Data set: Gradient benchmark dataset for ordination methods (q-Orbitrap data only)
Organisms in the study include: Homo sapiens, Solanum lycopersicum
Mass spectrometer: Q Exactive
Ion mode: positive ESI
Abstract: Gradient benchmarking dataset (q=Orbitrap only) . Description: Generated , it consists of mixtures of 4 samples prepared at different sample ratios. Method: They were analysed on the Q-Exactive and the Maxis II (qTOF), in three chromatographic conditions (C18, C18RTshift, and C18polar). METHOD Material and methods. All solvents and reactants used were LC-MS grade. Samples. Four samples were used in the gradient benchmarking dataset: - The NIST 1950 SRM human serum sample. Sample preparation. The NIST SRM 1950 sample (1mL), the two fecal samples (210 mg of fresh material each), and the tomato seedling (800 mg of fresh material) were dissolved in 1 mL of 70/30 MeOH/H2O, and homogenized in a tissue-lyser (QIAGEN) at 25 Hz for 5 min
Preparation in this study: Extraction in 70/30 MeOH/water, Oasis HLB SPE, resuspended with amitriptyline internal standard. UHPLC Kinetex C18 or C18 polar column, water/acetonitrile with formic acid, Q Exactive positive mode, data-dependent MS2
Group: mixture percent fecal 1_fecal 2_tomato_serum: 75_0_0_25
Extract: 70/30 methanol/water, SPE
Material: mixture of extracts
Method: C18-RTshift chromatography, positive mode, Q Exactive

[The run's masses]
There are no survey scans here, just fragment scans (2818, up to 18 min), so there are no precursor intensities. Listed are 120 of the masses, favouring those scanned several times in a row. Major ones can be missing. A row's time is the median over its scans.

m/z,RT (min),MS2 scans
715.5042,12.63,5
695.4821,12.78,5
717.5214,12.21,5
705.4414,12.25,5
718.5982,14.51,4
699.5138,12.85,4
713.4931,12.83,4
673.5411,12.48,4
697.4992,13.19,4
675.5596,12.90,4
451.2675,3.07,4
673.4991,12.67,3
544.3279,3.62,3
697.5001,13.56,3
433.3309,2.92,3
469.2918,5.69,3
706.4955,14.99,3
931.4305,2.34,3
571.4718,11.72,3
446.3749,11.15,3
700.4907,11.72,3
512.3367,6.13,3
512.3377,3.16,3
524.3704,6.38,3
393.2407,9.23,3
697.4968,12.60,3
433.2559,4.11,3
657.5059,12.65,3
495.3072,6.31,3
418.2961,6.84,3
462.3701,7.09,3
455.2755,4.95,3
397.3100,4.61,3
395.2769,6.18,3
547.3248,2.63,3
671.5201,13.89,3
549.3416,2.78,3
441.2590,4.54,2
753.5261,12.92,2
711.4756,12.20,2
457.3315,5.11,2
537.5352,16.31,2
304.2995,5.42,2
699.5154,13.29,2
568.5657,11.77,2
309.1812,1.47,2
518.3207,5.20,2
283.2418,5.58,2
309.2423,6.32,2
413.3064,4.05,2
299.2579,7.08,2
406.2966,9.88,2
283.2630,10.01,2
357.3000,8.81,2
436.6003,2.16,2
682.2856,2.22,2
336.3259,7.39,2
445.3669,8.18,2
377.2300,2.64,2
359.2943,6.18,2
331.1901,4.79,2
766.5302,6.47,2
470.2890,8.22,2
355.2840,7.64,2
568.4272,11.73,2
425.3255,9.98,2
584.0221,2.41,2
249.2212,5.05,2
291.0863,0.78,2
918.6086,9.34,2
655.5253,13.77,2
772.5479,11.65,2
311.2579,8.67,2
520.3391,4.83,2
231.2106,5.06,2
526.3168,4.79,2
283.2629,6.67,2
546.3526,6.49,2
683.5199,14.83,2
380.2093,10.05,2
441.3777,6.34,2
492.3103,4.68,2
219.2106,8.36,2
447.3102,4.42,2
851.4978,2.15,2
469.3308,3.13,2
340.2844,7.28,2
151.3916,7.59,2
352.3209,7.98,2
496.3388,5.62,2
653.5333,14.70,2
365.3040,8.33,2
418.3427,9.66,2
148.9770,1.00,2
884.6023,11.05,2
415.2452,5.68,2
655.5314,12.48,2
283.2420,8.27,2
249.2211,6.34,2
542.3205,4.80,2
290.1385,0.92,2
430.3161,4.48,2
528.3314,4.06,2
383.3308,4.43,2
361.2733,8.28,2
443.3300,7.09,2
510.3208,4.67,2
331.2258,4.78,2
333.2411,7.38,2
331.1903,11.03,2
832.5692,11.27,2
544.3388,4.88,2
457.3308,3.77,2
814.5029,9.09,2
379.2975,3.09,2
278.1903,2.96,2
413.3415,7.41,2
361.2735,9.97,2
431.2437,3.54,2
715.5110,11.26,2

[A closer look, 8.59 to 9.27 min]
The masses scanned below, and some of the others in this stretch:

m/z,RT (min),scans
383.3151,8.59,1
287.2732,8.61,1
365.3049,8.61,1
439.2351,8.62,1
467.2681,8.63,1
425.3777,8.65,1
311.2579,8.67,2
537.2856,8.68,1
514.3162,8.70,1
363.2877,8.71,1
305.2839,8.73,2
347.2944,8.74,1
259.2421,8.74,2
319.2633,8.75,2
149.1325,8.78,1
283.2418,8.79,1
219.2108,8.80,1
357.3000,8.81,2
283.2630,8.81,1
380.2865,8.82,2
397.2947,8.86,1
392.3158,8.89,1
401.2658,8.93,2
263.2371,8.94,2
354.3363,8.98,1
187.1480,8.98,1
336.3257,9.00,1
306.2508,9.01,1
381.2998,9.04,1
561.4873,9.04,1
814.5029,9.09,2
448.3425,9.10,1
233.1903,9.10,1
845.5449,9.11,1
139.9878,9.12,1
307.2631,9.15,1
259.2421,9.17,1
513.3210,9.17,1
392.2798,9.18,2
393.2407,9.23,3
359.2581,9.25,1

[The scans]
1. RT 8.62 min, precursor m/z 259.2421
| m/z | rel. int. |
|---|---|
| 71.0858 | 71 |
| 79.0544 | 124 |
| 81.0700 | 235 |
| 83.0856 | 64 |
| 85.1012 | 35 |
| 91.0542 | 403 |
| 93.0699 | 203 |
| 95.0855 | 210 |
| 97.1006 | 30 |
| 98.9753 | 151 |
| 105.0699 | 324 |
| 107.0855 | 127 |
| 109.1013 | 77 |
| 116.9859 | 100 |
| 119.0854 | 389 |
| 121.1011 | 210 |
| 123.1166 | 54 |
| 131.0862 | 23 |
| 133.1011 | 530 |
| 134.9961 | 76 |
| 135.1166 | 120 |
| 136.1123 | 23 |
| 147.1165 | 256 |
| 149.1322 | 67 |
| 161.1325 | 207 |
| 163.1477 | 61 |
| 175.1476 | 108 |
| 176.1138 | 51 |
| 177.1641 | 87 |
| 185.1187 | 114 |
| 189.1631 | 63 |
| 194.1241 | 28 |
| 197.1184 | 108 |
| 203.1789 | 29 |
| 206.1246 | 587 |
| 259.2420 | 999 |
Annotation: Composition C19H31+; not identified further. Estimated probability 1.00.
Peak assignments:
  m/z 71.0858 C5H11+
  m/z 79.0544 C6H7+
  m/z 81.0700 C6H9+
  m/z 83.0856 C6H11+
  m/z 85.1012 C6H13+
  m/z 91.0542 C7H7+
  m/z 93.0699 C7H9+
  m/z 95.0855 C7H11+
  m/z 97.1006 C7H13+
  m/z 105.0699 C8H9+
  m/z 107.0855 C8H11+
  m/z 109.1013 C8H13+
  m/z 119.0854 C9H11+
  m/z 147.1165 C11H15+
  m/z 149.1322 C11H17+
  m/z 161.1325 C12H17+ (C7H14 lost)
  m/z 163.1477 C12H19+ (C7H12 lost)
  m/z 175.1476 C13H19+ (C6H12 lost)
  m/z 177.1641 C13H21+ (C6H10 lost)
  m/z 189.1631 C14H21+ (C5H10 lost)
  m/z 203.1789 C15H23+ (C4H8 lost)
  m/z 259.2420 C19H31+ (precursor)

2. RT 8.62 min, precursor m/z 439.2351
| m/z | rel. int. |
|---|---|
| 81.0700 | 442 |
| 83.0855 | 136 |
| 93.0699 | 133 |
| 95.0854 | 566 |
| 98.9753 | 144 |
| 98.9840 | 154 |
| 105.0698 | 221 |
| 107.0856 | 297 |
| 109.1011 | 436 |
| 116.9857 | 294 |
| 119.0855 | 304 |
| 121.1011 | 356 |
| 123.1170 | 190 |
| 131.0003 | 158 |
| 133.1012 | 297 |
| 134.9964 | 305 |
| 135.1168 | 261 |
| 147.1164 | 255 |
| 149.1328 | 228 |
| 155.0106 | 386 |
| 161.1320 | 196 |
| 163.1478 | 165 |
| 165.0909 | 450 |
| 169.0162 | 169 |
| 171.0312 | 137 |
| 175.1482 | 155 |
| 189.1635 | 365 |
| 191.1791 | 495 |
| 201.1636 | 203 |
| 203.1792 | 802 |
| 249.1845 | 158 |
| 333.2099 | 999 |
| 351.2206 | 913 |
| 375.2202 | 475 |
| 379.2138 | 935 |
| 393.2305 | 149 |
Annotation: Neutral losses: CH2O2 to 393.2305, C2H4O2 to 379.2138. By mass alone: 163.1478 C12H19+, 161.1320 C12H17+, 149.1328 C11H17+, 147.1164 C11H15+, 119.0855 C9H11+, 109.1011 C8H13+, 107.0856 C8H11+, 105.0698 C8H9+, 95.0854 C7H11+, 93.0699 C7H9+, 83.0855 C6H11+, 81.0700 C6H9+. Tentative formulas, best first: C23H36ClN2O4+ 0.27.

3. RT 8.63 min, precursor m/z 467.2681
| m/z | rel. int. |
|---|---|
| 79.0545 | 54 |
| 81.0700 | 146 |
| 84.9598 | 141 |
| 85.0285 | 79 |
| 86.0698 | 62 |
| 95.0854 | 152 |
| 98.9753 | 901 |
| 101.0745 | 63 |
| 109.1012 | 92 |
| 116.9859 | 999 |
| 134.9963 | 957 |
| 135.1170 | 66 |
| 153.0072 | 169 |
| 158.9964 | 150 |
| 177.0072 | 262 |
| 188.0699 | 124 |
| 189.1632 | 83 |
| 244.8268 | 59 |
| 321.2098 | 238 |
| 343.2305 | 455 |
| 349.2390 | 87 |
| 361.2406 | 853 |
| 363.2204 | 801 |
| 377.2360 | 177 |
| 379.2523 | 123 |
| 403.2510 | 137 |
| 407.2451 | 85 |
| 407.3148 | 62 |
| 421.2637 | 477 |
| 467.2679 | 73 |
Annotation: Neutral losses: CH2O2 + H2O to 403.2510, C6H10O4 to 321.2098. By mass alone: 109.1012 C8H13+, 95.0854 C7H11+, 85.0285 C4H5O2+, 81.0700 C6H9+, 79.0545 C6H7+.

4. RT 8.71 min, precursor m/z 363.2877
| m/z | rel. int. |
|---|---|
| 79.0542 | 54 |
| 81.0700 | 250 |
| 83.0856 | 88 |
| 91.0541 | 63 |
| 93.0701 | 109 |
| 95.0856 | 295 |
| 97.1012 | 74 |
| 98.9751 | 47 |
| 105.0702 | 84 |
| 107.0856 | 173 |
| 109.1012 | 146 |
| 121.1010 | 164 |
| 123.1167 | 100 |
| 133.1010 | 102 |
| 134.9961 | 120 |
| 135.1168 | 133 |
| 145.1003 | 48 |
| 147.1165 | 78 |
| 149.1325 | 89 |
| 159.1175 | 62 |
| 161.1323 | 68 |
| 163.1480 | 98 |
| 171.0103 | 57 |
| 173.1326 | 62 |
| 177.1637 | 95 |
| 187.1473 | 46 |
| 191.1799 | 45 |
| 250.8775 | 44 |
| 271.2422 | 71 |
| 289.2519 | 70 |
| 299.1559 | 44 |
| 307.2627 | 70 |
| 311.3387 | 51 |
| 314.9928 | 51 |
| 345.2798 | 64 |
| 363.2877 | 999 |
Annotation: Ion formula probably C21H40NaO3+. This ion alone may not settle the call. Estimated probability 0.69.
Peak assignments:
  m/z 79.0542 C6H7+
  m/z 81.0700 C6H9+
  m/z 83.0856 C6H11+
  m/z 91.0541 C7H7+
  m/z 93.0701 C7H9+
  m/z 95.0856 C7H11+
  m/z 97.1012 C7H13+
  m/z 105.0702 C8H9+
  m/z 107.0856 C8H11+
  m/z 109.1012 C8H13+
  m/z 145.1003 C11H13+
  m/z 147.1165 C11H15+
  m/z 149.1325 C11H17+
  m/z 159.1175 C12H15+
  m/z 161.1323 C12H17+
  m/z 163.1480 C12H19+
  m/z 173.1326 C13H17+
  m/z 177.1637 C13H21+
  m/z 187.1473 C14H19+
  m/z 191.1799 C14H23+
  m/z 271.2422 C20H31+
  m/z 289.2519 C20H33O+
  m/z 307.2627 C20H35O2+
  m/z 363.2877 C21H40NaO3+ (precursor)

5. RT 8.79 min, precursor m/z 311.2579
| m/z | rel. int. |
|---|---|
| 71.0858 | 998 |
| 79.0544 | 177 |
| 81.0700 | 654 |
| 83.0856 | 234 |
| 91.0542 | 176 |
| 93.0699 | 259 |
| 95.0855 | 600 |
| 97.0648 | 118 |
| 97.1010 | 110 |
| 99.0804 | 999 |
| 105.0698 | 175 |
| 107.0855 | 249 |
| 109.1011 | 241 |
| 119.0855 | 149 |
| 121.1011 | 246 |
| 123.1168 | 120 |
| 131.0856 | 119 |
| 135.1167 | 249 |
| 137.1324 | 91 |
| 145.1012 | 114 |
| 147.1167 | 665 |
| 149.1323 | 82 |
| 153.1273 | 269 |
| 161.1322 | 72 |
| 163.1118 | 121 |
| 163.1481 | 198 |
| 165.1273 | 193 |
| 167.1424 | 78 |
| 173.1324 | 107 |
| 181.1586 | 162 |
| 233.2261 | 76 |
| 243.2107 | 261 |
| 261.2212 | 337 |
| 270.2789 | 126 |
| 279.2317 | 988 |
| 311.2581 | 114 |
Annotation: Tentatively the lipid FA 18:2;O methyl ester (C19H34O3, [M+H]+). Estimated probability 0.64.
Peak assignments:
  m/z 71.0858 C5H11+
  m/z 79.0544 C6H7+
  m/z 81.0700 C6H9+
  m/z 83.0856 C6H11+
  m/z 91.0542 C7H7+
  m/z 93.0699 C7H9+
  m/z 95.0855 C7H11+
  m/z 97.0648 C6H9O+
  m/z 97.1010 C7H13+
  m/z 99.0804 C6H11O+
  m/z 105.0698 C8H9+
  m/z 107.0855 C8H11+
  m/z 109.1011 C8H13+
  m/z 119.0855 C9H11+
  m/z 131.0856 C10H11+
  m/z 137.1324 C10H17+
  m/z 145.1012 C11H13+
  m/z 147.1167 C11H15+
  m/z 149.1323 C11H17+
  m/z 153.1273 C10H17O+
  m/z 161.1322 C12H17+
  m/z 163.1118 C11H15O+
  m/z 163.1481 C12H19+
  m/z 165.1273 C11H17O+
  m/z 167.1424 C11H19O+
  m/z 181.1586 C12H21O+
  m/z 233.2261 C17H29+ (C2H6O3 lost)
  m/z 243.2107 C18H27+
  m/z 261.2212 C18H29O+
  m/z 279.2317 C18H31O2+ (CH4O lost)
  m/z 311.2581 C19H35O3+ (precursor)

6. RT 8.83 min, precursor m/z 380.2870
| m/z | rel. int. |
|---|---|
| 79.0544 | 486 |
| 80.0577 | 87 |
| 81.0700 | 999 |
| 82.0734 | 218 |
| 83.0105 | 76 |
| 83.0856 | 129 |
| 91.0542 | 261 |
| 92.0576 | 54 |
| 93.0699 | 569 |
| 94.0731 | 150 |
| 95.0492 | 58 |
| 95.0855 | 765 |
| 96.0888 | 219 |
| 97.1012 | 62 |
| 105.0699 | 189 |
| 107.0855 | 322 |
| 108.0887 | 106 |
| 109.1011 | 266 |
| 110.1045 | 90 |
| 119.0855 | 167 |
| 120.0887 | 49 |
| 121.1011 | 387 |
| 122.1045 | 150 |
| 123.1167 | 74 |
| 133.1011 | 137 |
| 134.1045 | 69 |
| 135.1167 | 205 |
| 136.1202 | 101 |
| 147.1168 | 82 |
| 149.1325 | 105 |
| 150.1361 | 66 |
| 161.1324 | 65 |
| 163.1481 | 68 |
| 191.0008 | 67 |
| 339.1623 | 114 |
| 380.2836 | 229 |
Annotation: By mass alone: 163.1481 C12H19+, 161.1324 C12H17+, 149.1325 C11H17+, 147.1168 C11H15+, 119.0855 C9H11+, 109.1011 C8H13+, 107.0855 C8H11+, 105.0699 C8H9+, 97.1012 C7H13+, 95.0855 C7H11+, 95.0492 C6H7O+, 93.0699 C7H9+, 91.0542 C7H7+, 83.0856 C6H11+, 81.0700 C6H9+, 79.0544 C6H7+. Possible markers: 91.0542 (benzyl or tropylium).

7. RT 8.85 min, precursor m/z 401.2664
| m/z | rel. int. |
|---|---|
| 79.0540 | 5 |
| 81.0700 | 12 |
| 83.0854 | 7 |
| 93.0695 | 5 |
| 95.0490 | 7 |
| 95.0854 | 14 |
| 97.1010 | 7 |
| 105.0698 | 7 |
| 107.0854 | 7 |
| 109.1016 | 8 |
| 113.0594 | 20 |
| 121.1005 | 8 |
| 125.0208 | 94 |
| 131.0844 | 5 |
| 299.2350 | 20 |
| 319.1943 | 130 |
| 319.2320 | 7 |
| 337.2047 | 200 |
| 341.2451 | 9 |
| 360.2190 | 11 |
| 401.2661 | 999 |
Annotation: Composition C23H38NaO4+; not identified further. This ion alone may not settle the call.

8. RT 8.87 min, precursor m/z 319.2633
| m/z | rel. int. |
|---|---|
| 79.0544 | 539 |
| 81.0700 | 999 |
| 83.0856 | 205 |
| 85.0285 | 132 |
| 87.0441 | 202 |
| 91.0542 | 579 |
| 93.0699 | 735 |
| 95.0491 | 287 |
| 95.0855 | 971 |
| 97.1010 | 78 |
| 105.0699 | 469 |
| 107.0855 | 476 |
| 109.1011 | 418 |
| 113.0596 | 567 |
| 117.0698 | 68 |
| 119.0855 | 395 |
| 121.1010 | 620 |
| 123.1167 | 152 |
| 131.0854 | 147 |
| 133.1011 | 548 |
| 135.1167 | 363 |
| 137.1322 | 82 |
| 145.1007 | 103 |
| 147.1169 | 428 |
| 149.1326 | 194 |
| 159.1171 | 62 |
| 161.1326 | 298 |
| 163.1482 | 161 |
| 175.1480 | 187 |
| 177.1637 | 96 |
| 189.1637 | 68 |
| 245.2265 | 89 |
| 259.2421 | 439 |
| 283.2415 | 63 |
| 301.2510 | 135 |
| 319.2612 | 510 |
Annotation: Tentatively the lipid FA 20:3;O methyl ester (C21H36O3, [M+H-H2O]+). Estimated probability 0.70.
Peak assignments:
  m/z 79.0544 C6H7+
  m/z 81.0700 C6H9+
  m/z 83.0856 C6H11+
  m/z 85.0285 C4H5O2+
  m/z 87.0441 C4H7O2+
  m/z 91.0542 C7H7+
  m/z 93.0699 C7H9+
  m/z 95.0491 C6H7O+
  m/z 95.0855 C7H11+
  m/z 97.1010 C7H13+
  m/z 105.0699 C8H9+
  m/z 107.0855 C8H11+
  m/z 109.1011 C8H13+
  m/z 113.0596 C6H9O2+
  m/z 117.0698 C9H9+
  m/z 119.0855 C9H11+
  m/z 131.0854 C10H11+
  m/z 137.1322 C10H17+
  m/z 145.1007 C11H13+
  m/z 147.1169 C11H15+
  m/z 149.1326 C11H17+
  m/z 159.1171 C12H15+
  m/z 161.1326 C12H17+
  m/z 163.1482 C12H19+
  m/z 175.1480 C13H19+
  m/z 177.1637 C13H21+
  m/z 189.1637 C14H21+
  m/z 245.2265 C18H29+ (C3H6O2 lost)
  m/z 259.2421 C19H31+ (C2H4O2 lost)
  m/z 283.2415 C21H31+ (2 H2O lost)
  m/z 319.2612 C21H35O2+ (precursor)

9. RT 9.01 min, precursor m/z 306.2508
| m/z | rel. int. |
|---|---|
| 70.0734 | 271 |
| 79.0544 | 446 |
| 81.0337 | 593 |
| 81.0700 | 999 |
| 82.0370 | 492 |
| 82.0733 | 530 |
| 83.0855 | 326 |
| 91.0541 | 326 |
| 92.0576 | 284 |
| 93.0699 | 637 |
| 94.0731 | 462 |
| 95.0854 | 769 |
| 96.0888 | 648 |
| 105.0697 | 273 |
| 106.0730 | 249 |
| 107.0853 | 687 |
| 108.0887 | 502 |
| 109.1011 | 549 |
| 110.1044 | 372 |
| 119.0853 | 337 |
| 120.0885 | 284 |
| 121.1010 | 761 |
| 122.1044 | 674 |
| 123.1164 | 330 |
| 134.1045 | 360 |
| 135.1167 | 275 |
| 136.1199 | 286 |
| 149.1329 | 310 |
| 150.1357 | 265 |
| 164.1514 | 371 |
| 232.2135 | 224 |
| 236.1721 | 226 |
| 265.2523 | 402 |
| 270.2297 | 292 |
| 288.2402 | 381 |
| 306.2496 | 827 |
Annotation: Composition C20H33O2+; not identified further. The selected precursor is its M+1 isotope peak. Estimated probability 0.97.

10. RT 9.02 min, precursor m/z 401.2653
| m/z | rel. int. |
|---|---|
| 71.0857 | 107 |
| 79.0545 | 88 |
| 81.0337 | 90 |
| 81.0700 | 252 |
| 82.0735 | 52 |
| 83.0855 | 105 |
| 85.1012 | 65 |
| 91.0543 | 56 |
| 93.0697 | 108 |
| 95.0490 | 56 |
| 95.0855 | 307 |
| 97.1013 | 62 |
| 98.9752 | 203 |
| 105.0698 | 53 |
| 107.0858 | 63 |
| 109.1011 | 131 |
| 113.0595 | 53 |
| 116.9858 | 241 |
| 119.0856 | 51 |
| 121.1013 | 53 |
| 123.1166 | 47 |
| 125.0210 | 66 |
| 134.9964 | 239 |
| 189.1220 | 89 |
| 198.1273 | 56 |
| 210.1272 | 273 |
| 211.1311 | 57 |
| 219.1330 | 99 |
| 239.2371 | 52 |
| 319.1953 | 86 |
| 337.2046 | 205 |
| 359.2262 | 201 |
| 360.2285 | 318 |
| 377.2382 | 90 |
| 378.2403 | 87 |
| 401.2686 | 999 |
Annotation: By mass alone: 119.0856 C9H11+, 113.0595 C6H9O2+, 109.1011 C8H13+, 107.0858 C8H11+, 105.0698 C8H9+, 97.1013 C7H13+, 95.0855 C7H11+, 95.0490 C6H7O+, 93.0697 C7H9+, 91.0543 C7H7+, 85.1012 C6H13+, 83.0855 C6H11+, 81.0700 C6H9+, 81.0337 C5H5O+, 79.0545 C6H7+, 71.0857 C5H11+. Possible markers: 91.0543 (benzyl or tropylium).

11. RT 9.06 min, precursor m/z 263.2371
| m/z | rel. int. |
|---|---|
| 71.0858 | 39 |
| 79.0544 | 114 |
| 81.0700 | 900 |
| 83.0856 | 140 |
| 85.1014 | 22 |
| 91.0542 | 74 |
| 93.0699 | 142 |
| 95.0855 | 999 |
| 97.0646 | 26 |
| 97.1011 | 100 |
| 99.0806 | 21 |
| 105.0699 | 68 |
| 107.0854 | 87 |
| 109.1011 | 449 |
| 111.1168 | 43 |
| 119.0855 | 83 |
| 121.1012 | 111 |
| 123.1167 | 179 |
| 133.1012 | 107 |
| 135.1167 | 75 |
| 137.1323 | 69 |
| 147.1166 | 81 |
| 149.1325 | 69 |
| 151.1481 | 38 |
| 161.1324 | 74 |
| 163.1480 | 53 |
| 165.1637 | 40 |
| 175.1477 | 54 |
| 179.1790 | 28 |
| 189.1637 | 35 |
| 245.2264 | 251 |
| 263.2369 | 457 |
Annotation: Ion C18H31O+, likely [M+H-H2O]+ of C18H32O2; structure open. Estimated probability 0.84. Likely class: Fatty Acyls.
Peak assignments:
  m/z 79.0544 C6H7+
  m/z 81.0700 C6H9+
  m/z 83.0856 C6H11+
  m/z 91.0542 C7H7+
  m/z 93.0699 C7H9+
  m/z 95.0855 C7H11+
  m/z 97.1011 C7H13+
  m/z 105.0699 C8H9+
  m/z 107.0854 C8H11+
  m/z 109.1011 C8H13+
  m/z 111.1168 C8H15+
  m/z 119.0855 C9H11+
  m/z 137.1323 C10H17+
  m/z 147.1166 C11H15+
  m/z 149.1325 C11H17+
  m/z 161.1324 C12H17+
  m/z 163.1480 C12H19+
  m/z 165.1637 C12H21+ (C6H10O lost)
  m/z 175.1477 C13H19+ (C5H12O lost)
  m/z 245.2264 C18H29+ (H2O lost)
  m/z 263.2369 C18H31O+ (precursor)

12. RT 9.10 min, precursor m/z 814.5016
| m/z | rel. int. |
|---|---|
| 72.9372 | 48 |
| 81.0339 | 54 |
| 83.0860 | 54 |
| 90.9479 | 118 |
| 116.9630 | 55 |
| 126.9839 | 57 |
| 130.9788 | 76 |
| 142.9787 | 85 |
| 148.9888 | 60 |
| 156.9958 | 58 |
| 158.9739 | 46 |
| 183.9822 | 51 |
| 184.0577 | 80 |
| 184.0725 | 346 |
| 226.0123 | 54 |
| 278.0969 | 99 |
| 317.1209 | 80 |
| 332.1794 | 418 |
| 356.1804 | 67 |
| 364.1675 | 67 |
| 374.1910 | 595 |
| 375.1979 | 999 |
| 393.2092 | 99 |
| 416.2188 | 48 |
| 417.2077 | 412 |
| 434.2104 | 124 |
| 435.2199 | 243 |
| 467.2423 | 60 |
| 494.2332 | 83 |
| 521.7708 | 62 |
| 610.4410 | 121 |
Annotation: By mass alone: 83.0860 C6H11+, 81.0339 C5H5O+.

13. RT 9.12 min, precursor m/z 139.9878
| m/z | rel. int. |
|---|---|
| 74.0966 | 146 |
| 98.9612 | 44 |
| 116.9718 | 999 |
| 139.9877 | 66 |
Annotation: Likely inorganic or metal-containing ion. This scan alone may not settle the call. Estimated probability 0.78.

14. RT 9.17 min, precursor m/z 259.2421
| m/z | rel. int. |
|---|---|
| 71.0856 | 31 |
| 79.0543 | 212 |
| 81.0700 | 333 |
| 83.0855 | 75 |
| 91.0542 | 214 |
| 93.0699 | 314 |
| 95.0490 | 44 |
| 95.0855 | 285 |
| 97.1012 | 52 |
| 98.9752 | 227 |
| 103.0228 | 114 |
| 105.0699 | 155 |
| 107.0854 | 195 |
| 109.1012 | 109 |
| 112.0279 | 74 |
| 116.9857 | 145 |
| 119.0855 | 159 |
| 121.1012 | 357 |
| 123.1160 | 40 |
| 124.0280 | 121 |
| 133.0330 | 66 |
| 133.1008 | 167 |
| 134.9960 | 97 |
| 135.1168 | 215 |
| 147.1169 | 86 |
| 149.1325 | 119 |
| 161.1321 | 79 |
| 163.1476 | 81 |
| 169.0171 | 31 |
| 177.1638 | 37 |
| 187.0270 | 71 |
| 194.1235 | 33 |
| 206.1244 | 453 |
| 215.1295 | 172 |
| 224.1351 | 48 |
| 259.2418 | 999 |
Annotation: Composition C19H31+; not identified further. Estimated probability 1.00.
Peak assignments:
  m/z 71.0856 C5H11+
  m/z 79.0543 C6H7+
  m/z 81.0700 C6H9+
  m/z 83.0855 C6H11+
  m/z 91.0542 C7H7+
  m/z 93.0699 C7H9+
  m/z 95.0855 C7H11+
  m/z 97.1012 C7H13+
  m/z 105.0699 C8H9+
  m/z 107.0854 C8H11+
  m/z 109.1012 C8H13+
  m/z 119.0855 C9H11+
  m/z 147.1169 C11H15+
  m/z 149.1325 C11H17+
  m/z 161.1321 C12H17+ (C7H14 lost)
  m/z 163.1476 C12H19+ (C7H12 lost)
  m/z 177.1638 C13H21+ (C6H10 lost)
  m/z 259.2418 C19H31+ (precursor)

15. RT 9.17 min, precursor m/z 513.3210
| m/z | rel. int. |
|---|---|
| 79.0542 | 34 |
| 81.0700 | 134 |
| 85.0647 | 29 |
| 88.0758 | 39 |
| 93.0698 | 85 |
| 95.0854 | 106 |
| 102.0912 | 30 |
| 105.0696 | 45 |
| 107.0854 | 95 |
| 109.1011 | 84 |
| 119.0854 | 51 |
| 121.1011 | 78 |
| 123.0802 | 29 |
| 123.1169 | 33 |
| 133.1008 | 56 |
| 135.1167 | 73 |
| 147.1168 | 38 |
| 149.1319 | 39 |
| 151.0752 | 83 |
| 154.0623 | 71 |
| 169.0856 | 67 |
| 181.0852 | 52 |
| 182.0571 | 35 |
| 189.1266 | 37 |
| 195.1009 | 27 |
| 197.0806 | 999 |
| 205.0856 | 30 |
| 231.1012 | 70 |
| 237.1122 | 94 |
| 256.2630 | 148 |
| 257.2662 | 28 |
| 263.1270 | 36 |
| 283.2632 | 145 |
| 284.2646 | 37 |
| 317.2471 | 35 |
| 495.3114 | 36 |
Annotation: Ion formula probably C31H45O6+. This ion alone may not settle the call. Estimated probability 0.74.
Peak assignments:
  m/z 81.0700 C6H9+
  m/z 93.0698 C7H9+
  m/z 95.0854 C7H11+
  m/z 105.0696 C8H9+
  m/z 107.0854 C8H11+
  m/z 109.1011 C8H13+
  m/z 119.0854 C9H11+
  m/z 151.0752 C9H11O2+
  m/z 169.0856 C9H13O3+
  m/z 181.0852 C10H13O3+
  m/z 197.0806 C10H13O4+
  m/z 231.1012 C14H15O3+
  m/z 237.1122 C13H17O4+
  m/z 283.2632 C18H35O2+

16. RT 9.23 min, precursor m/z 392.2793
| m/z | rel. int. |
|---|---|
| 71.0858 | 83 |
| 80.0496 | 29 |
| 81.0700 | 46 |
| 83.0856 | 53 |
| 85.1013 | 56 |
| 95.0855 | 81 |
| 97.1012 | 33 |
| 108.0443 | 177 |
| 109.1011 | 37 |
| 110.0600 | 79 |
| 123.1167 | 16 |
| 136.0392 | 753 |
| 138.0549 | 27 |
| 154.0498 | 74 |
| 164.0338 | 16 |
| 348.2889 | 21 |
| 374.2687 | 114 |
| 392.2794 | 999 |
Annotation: Composition C23H38NO4+; not identified further. Estimated probability 1.00. Likely class: Benzene and substituted derivatives.
Peak assignments:
  m/z 71.0858 C5H11+
  m/z 81.0700 C6H9+
  m/z 83.0856 C6H11+
  m/z 85.1013 C6H13+
  m/z 95.0855 C7H11+
  m/z 97.1012 C7H13+
  m/z 108.0443 C6H6NO+
  m/z 109.1011 C8H13+
  m/z 110.0600 C6H8NO+
  m/z 136.0392 C7H6NO2+
  m/z 154.0498 C7H8NO3+
  m/z 374.2687 C23H36NO3+ (H2O lost)
  m/z 392.2794 C23H38NO4+ (precursor)

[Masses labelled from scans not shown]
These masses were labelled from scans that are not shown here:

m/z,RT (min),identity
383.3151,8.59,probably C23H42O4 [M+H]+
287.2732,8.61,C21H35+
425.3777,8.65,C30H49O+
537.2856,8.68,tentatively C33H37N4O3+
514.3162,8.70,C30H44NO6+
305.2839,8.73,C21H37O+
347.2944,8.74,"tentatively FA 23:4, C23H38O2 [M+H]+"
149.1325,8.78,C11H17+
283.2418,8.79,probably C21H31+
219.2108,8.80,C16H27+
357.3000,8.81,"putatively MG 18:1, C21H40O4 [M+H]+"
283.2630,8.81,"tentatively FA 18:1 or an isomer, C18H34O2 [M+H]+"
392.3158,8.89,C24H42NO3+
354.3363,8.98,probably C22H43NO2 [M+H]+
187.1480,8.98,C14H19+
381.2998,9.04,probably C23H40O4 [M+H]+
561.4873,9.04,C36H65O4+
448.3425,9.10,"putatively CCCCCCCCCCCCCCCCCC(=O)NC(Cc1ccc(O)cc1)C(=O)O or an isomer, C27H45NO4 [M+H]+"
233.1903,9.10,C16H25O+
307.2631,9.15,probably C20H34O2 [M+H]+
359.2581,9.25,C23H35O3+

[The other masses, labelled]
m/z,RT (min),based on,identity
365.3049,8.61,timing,probably [M+H-H2O]+ of the molecule that gives 383.3151 (C23H42O4)
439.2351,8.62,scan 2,unknown
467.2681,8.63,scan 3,unknown
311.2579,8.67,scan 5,"tentatively FA 18:2;O methyl ester, C19H34O3 [M+H]+"
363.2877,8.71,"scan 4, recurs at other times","tentatively C21H40NaO3+ (perhaps background, or a peak's tail)"
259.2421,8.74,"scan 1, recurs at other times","C19H31+ (perhaps background, or a peak's tail)"
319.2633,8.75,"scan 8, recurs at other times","tentatively FA 20:3;O methyl ester, C21H36O3 [M+H-H2O]+ (perhaps background, or a peak's tail)"
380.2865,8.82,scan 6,unknown
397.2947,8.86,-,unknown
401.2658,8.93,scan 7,probably C23H38NaO4+
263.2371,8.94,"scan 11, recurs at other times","probably C18H32O2 [M+H-H2O]+ (perhaps background, or a peak's tail)"
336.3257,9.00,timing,probably [M+H-H2O]+ of the molecule that gives 354.3363 (C22H43NO2)
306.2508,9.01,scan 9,perhaps an isotope peak of C20H33O2+
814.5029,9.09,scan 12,unknown
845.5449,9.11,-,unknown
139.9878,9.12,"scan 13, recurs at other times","probably an inorganic or metal-containing ion (perhaps background, or a peak's tail)"
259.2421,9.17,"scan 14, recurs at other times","C19H31+ (perhaps background, or a peak's tail)"
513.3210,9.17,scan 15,tentatively C31H45O6+
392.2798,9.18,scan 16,C23H38NO4+
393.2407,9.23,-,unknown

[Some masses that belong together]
- At 8.59 min, 2 masses probably come from one molecule, C23H42O4: 383.3151 [M+H]+ and 365.3049 [M+H-H2O]+.
- At 8.98 min, 2 masses probably come from one molecule, C22H43NO2: 354.3363 [M+H]+ and 336.3257 [M+H-H2O]+.